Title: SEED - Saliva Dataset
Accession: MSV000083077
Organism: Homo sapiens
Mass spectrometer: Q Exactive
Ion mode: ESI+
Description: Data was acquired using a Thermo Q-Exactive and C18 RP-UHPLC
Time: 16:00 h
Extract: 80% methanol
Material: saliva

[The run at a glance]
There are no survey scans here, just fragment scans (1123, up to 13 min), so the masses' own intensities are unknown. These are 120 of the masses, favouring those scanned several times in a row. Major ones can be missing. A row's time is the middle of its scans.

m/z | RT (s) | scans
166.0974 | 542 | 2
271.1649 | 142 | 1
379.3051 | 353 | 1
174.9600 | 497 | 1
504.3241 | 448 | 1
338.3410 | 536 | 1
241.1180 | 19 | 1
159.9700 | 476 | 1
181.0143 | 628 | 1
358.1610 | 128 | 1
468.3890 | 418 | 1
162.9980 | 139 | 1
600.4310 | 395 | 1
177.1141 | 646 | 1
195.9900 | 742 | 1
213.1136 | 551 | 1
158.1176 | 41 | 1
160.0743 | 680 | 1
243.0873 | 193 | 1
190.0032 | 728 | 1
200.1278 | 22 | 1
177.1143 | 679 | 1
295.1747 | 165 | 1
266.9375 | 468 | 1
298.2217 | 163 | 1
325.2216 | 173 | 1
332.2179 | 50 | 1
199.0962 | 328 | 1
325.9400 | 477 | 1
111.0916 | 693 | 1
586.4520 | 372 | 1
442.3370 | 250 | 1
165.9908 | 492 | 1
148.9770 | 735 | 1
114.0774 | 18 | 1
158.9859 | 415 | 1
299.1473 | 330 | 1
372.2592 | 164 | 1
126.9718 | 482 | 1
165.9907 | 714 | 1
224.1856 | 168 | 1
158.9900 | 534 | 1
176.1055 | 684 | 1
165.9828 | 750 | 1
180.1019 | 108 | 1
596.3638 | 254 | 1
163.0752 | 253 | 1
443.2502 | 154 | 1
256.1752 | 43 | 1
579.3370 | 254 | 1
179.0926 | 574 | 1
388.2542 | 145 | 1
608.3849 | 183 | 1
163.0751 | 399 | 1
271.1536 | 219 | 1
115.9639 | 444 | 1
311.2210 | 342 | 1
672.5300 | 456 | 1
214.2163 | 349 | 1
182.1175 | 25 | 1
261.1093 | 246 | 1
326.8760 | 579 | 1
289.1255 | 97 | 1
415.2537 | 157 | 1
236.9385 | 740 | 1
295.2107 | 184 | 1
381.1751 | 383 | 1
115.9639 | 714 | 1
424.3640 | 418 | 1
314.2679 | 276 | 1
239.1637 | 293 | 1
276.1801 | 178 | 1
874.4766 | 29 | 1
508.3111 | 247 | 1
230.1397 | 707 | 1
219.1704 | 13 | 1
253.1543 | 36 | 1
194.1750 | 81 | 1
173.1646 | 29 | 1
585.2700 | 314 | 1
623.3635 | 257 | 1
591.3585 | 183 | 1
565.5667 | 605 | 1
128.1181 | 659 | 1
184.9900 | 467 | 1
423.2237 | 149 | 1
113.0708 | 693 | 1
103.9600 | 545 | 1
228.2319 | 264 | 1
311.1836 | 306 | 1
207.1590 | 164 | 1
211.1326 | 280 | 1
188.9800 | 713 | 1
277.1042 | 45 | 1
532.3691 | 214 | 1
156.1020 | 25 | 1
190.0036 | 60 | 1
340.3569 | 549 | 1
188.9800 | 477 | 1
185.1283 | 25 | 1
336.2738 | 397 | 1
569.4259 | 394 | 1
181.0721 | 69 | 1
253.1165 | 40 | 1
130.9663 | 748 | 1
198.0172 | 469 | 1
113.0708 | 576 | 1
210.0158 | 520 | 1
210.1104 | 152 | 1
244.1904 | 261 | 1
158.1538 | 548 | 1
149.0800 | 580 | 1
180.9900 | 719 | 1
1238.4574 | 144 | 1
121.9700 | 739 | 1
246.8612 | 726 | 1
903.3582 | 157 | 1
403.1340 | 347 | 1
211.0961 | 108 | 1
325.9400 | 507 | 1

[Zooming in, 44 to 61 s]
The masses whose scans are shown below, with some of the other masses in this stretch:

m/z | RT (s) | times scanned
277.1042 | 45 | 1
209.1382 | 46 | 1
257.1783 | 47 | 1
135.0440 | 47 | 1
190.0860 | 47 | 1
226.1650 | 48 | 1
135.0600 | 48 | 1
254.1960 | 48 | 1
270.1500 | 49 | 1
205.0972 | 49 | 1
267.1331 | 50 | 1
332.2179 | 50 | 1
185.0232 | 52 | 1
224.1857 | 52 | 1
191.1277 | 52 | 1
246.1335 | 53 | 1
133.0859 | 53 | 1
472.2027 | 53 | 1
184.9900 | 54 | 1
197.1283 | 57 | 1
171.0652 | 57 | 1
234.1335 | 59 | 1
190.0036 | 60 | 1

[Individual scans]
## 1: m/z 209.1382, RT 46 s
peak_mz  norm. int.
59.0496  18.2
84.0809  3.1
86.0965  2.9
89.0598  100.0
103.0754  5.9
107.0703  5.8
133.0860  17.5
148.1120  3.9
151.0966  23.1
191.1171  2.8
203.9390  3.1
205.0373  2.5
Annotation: Ion C9H21O5+, likely [M+H]+ of C9H20O5; structure open. Confidence 0.99.
Ranked candidates for C9H20O5 [M+H]+: 2-[2-[2-(2-hydroxyethoxy)ethoxy]ethoxy]propan-1-ol, CC(CO)OCCOCCOCCO (in silico), p=0.16 | COCCOCCOCCOCCO, p=0.06 | something else, p=0.78
Assigned peaks: 151.0966 = C6H15O4+ | 133.0860 = C6H13O3+ | 107.0703 = C4H11O3+ | 103.0754 = C5H11O2+ | 89.0598 = C4H9O2+ | 59.0496 = C3H7O+

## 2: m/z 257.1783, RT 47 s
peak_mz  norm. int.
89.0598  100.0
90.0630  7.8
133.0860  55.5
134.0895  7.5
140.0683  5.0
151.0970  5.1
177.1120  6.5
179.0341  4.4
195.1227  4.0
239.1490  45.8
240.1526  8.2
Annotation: [M+NH4]+ of C10H22O6, probably pentaethylene glycol, OCCOCCOCCOCCOCCO. The selected precursor is its M+1 isotope peak. Confidence 0.77.

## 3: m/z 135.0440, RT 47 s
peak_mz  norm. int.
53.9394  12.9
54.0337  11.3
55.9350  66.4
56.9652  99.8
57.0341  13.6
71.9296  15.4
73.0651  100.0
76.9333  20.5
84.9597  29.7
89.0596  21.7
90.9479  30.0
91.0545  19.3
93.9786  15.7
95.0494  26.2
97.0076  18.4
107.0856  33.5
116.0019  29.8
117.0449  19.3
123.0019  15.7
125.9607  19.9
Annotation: Composition C8H7O2+; not identified further. This scan alone may not settle the call.

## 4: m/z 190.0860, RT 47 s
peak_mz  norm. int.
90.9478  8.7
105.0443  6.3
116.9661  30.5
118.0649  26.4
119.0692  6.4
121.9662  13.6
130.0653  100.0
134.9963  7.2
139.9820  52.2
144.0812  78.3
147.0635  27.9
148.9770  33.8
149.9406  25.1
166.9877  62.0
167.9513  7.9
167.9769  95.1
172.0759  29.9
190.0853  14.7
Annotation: Ion C11H12NO2+, likely [M+H]+ of C11H11NO2; structure open. Some main peaks are unassigned, so the spectrum may be mixed.

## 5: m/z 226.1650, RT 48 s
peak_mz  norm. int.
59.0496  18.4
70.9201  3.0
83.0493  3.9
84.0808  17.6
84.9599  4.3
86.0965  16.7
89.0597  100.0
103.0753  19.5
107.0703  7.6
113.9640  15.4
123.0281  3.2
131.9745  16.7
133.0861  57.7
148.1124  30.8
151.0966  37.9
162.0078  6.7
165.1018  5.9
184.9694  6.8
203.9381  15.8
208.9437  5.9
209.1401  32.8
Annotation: Comes out with scan 1, and the two masses fit one molecule, C9H20O5, as [M+H]+ there and [M+NH4]+ here. That would make the ion C9H24NO5+.
Ranked candidates for C9H20O5 [M+NH4]+: COCCOCCOCCOCCO, p=0.45 | 3-[2-[2-(2-hydroxyethoxy)ethoxy]ethoxy]propan-1-ol, OCCCOCCOCCOCCO (in silico), p=0.05 | 1-[2-[2-(2-hydroxyethoxy)ethoxy]ethoxy]propan-2-ol, CC(O)COCCOCCOCCO (in silico), p=0.03 | something else, p=0.47
Assigned peaks: 151.0966 = C6H15O4+ | 133.0861 = C6H13O3+ | 107.0703 = C4H11O3+ | 103.0753 = C5H11O2+ | 89.0597 = C4H9O2+ | 59.0496 = C3H7O+

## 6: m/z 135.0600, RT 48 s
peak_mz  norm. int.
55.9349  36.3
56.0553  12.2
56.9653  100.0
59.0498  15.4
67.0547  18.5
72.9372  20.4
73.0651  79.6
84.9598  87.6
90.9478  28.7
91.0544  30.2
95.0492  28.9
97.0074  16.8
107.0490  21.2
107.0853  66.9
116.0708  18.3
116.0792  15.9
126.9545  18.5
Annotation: Fragments with one fitting formula: 73.0651 C4H9O+, 59.0498 C3H7O+. Formula: undetermined. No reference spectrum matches.

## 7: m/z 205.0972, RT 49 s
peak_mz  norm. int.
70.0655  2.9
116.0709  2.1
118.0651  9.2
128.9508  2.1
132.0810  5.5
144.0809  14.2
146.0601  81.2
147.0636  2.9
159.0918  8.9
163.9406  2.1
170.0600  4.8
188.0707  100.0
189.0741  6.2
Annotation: C11H12N2O2, seen as [M+H]+. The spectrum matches Tryptophan, NC(Cc1c[nH]c2ccccc12)C(=O)O (MSI level 2). Alternative with the same formula: O=C(O)CNCc1c[nH]c2ccccc12.
Assigned peaks: 188.0707 = C11H10NO2+ | 170.0600 = C11H8NO+ | 159.0918 = C10H11N2+ | 146.0601 = C9H8NO+ | 144.0809 = C10H10N+ | 132.0810 = C9H10N+ | 118.0651 = C8H8N+

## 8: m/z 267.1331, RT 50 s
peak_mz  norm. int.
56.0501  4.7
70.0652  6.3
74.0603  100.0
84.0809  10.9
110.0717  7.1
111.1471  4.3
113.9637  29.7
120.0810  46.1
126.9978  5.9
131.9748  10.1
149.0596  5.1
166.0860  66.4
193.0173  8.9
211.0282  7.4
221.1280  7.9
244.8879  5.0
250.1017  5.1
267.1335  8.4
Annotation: Tentative: H-Thr-Phe-OH (C13H18N2O4, [M+H]+), CC(O)C(N)C(=O)NC(Cc1ccccc1)C(=O)O, or a close isomer.
Assigned peaks: 267.1335 = precursor | 221.1280 = C12H17N2O2+ | 166.0860 = C9H12NO2+ | 149.0596 = C9H9O2+ | 120.0810 = C8H10N+ | 84.0809 = C5H10N+ | 74.0603 = C3H8NO+ | 70.0652 = C4H8N+ | 56.0501 = C3H6N+

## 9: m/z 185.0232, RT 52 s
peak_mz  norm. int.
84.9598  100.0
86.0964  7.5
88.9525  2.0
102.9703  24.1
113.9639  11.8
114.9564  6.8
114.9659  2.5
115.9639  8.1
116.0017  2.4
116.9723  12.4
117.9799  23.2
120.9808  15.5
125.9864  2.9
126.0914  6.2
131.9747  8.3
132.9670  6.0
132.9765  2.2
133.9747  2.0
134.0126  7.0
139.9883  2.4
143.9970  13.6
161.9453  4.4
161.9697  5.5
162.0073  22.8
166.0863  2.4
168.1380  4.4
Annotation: Reads as inorganic or metal-containing ion. Confidence 0.80.

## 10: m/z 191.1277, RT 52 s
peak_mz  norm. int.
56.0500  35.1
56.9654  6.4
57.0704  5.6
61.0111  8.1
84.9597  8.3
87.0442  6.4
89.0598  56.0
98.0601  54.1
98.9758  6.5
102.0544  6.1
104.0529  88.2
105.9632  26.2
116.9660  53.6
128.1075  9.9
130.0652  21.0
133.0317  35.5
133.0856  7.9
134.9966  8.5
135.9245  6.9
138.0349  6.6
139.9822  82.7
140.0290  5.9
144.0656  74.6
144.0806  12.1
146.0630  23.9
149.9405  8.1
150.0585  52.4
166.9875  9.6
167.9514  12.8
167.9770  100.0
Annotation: Composition C9H19O4+; not identified further. This scan alone may not settle the call. Some main peaks are unassigned, so the spectrum may be mixed.

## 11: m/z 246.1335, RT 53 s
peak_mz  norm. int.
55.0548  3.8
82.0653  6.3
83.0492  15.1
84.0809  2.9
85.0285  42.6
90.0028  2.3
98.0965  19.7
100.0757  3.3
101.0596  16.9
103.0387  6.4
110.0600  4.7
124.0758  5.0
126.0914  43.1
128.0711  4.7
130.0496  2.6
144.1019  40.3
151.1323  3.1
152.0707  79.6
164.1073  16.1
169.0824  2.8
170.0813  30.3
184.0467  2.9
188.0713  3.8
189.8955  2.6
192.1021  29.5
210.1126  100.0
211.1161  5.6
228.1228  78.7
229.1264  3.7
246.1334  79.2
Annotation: [M+H]+ of CAR 4:1;O, C11H19NO5 (rule-based lipid annotation).
Assigned peaks: 246.1334 = precursor | 228.1228 = C11H18NO4+ | 210.1126 = C11H16NO3+ | 192.1021 = C11H14NO2+ | 170.0813 = C8H12NO3+ | 164.1073 = C10H14NO+ | 152.0707 = C8H10NO2+ | 144.1019 = C7H14NO2+ | 128.0711 = C6H10NO2+ | 126.0914 = C7H12NO+ | 124.0758 = C7H10NO+ | 110.0600 = C6H8NO+ | 103.0387 = C4H7O3+ | 101.0596 = C5H9O2+ | 98.0965 = C6H12N+ | 85.0285 = C4H5O2+ | 83.0492 = C5H7O+ | 82.0653 = C5H8N+

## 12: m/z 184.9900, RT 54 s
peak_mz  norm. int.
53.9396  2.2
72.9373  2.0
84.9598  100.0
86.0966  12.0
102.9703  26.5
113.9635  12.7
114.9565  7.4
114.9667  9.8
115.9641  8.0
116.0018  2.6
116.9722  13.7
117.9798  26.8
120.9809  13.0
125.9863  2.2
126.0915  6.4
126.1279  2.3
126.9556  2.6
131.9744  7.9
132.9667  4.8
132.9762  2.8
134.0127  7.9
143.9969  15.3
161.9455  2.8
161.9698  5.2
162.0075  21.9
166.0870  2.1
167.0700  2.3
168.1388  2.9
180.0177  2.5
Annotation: Reads as inorganic or metal-containing ion. Confidence 0.80.

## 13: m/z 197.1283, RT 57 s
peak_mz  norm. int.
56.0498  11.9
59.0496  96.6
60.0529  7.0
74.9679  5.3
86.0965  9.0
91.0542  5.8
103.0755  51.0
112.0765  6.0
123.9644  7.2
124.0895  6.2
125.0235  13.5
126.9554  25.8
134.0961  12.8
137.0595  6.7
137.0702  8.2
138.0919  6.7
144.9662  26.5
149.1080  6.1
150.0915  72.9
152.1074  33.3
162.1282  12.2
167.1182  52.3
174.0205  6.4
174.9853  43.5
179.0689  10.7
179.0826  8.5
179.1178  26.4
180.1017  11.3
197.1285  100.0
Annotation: Ion C10H17N2O2+, likely [M+H]+ of C10H16N2O2; structure open. Confidence 0.83.
Assigned peaks: 197.1285 = precursor | 180.1017 = C10H14NO2+ | 179.1178 = C10H15N2O+ | 167.1182 = C9H15N2O+ | 152.1074 = C9H14NO+ | 150.0915 = C9H12NO+ | 149.1080 = C9H13N2+ | 138.0919 = C8H12NO+ | 137.0702 = C7H9N2O+ | 137.0595 = C8H9O2+ | 134.0961 = C9H12N+ | 112.0765 = C6H10NO+ | 103.0755 = C5H11O2+ | 91.0542 = C7H7+ | 86.0965 = C5H12N+ | 59.0496 = C3H7O+ | 56.0498 = C3H6N+

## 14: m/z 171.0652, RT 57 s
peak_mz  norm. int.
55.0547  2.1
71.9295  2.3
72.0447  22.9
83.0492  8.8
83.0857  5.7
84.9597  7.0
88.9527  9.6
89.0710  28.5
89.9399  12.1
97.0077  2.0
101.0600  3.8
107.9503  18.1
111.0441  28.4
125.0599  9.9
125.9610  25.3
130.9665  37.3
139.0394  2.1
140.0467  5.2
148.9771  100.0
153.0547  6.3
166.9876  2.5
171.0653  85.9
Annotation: Best ion formula, uncertain: C8H11O4+. Some main peaks are unassigned, so the spectrum may be mixed.

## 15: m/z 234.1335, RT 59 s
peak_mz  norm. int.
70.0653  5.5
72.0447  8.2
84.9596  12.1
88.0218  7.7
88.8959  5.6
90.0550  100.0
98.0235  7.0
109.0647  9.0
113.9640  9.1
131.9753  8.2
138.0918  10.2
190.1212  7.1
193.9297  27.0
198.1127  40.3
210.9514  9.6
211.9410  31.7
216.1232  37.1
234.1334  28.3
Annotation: Ion C10H20NO5+, likely [M+H]+ of C10H19NO5; structure open. Confidence 0.96.
Ranked candidates for C10H19NO5 [M+H]+: CC(O)C(C)(C)C(O)C(=O)NCCC(=O)O, p=0.33 | something else, p=0.67
Assigned peaks: 234.1334 = precursor | 216.1232 = C10H18NO4+ | 198.1127 = C10H16NO3+ | 138.0918 = C8H12NO+ | 109.0647 = C7H9O+ | 98.0235 = C4H4NO2+ | 90.0550 = C3H8NO2+ | 72.0447 = C3H6NO+ | 70.0653 = C4H8N+

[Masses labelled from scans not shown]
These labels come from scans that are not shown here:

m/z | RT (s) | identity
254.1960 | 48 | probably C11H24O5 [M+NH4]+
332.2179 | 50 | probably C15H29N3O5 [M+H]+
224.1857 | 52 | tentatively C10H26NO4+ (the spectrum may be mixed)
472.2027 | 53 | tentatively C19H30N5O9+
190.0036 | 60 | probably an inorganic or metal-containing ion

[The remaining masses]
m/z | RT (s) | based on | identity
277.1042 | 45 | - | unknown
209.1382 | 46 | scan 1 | probably C9H20O5 [M+H]+
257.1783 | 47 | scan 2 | perhaps an isotope peak of C10H26NO6+
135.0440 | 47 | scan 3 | probably C8H7O2+
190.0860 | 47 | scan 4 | probably C11H11NO2 [M+H]+ (the spectrum may be mixed)
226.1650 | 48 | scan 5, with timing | probably [M+NH4]+ of the molecule that gives 209.1382 (C9H20O5)
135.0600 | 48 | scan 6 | unknown
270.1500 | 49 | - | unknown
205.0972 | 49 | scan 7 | putatively Tryptophan or an isomer, C11H12N2O2 [M+H]+
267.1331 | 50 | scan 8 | tentatively H-Thr-Phe-OH or an isomer, C13H18N2O4 [M+H]+
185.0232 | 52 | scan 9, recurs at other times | probably an inorganic or metal-containing ion (perhaps background, or a peak's tail)
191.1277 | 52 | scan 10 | probably C9H19O4+ (the spectrum may be mixed)
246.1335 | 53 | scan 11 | CAR 4:1;O, C11H19NO5 [M+H]+
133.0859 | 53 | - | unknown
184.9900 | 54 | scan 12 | probably an inorganic or metal-containing ion
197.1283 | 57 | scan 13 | probably C10H16N2O2 [M+H]+
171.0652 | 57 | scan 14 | tentatively C8H11O4+ (the spectrum may be mixed)
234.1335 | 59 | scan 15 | probably C10H19NO5 [M+H]+

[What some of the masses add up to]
- At 46 s, 2 masses probably come from one molecule, C9H20O5: 209.1382 [M+H]+ and 226.1650 [M+NH4]+.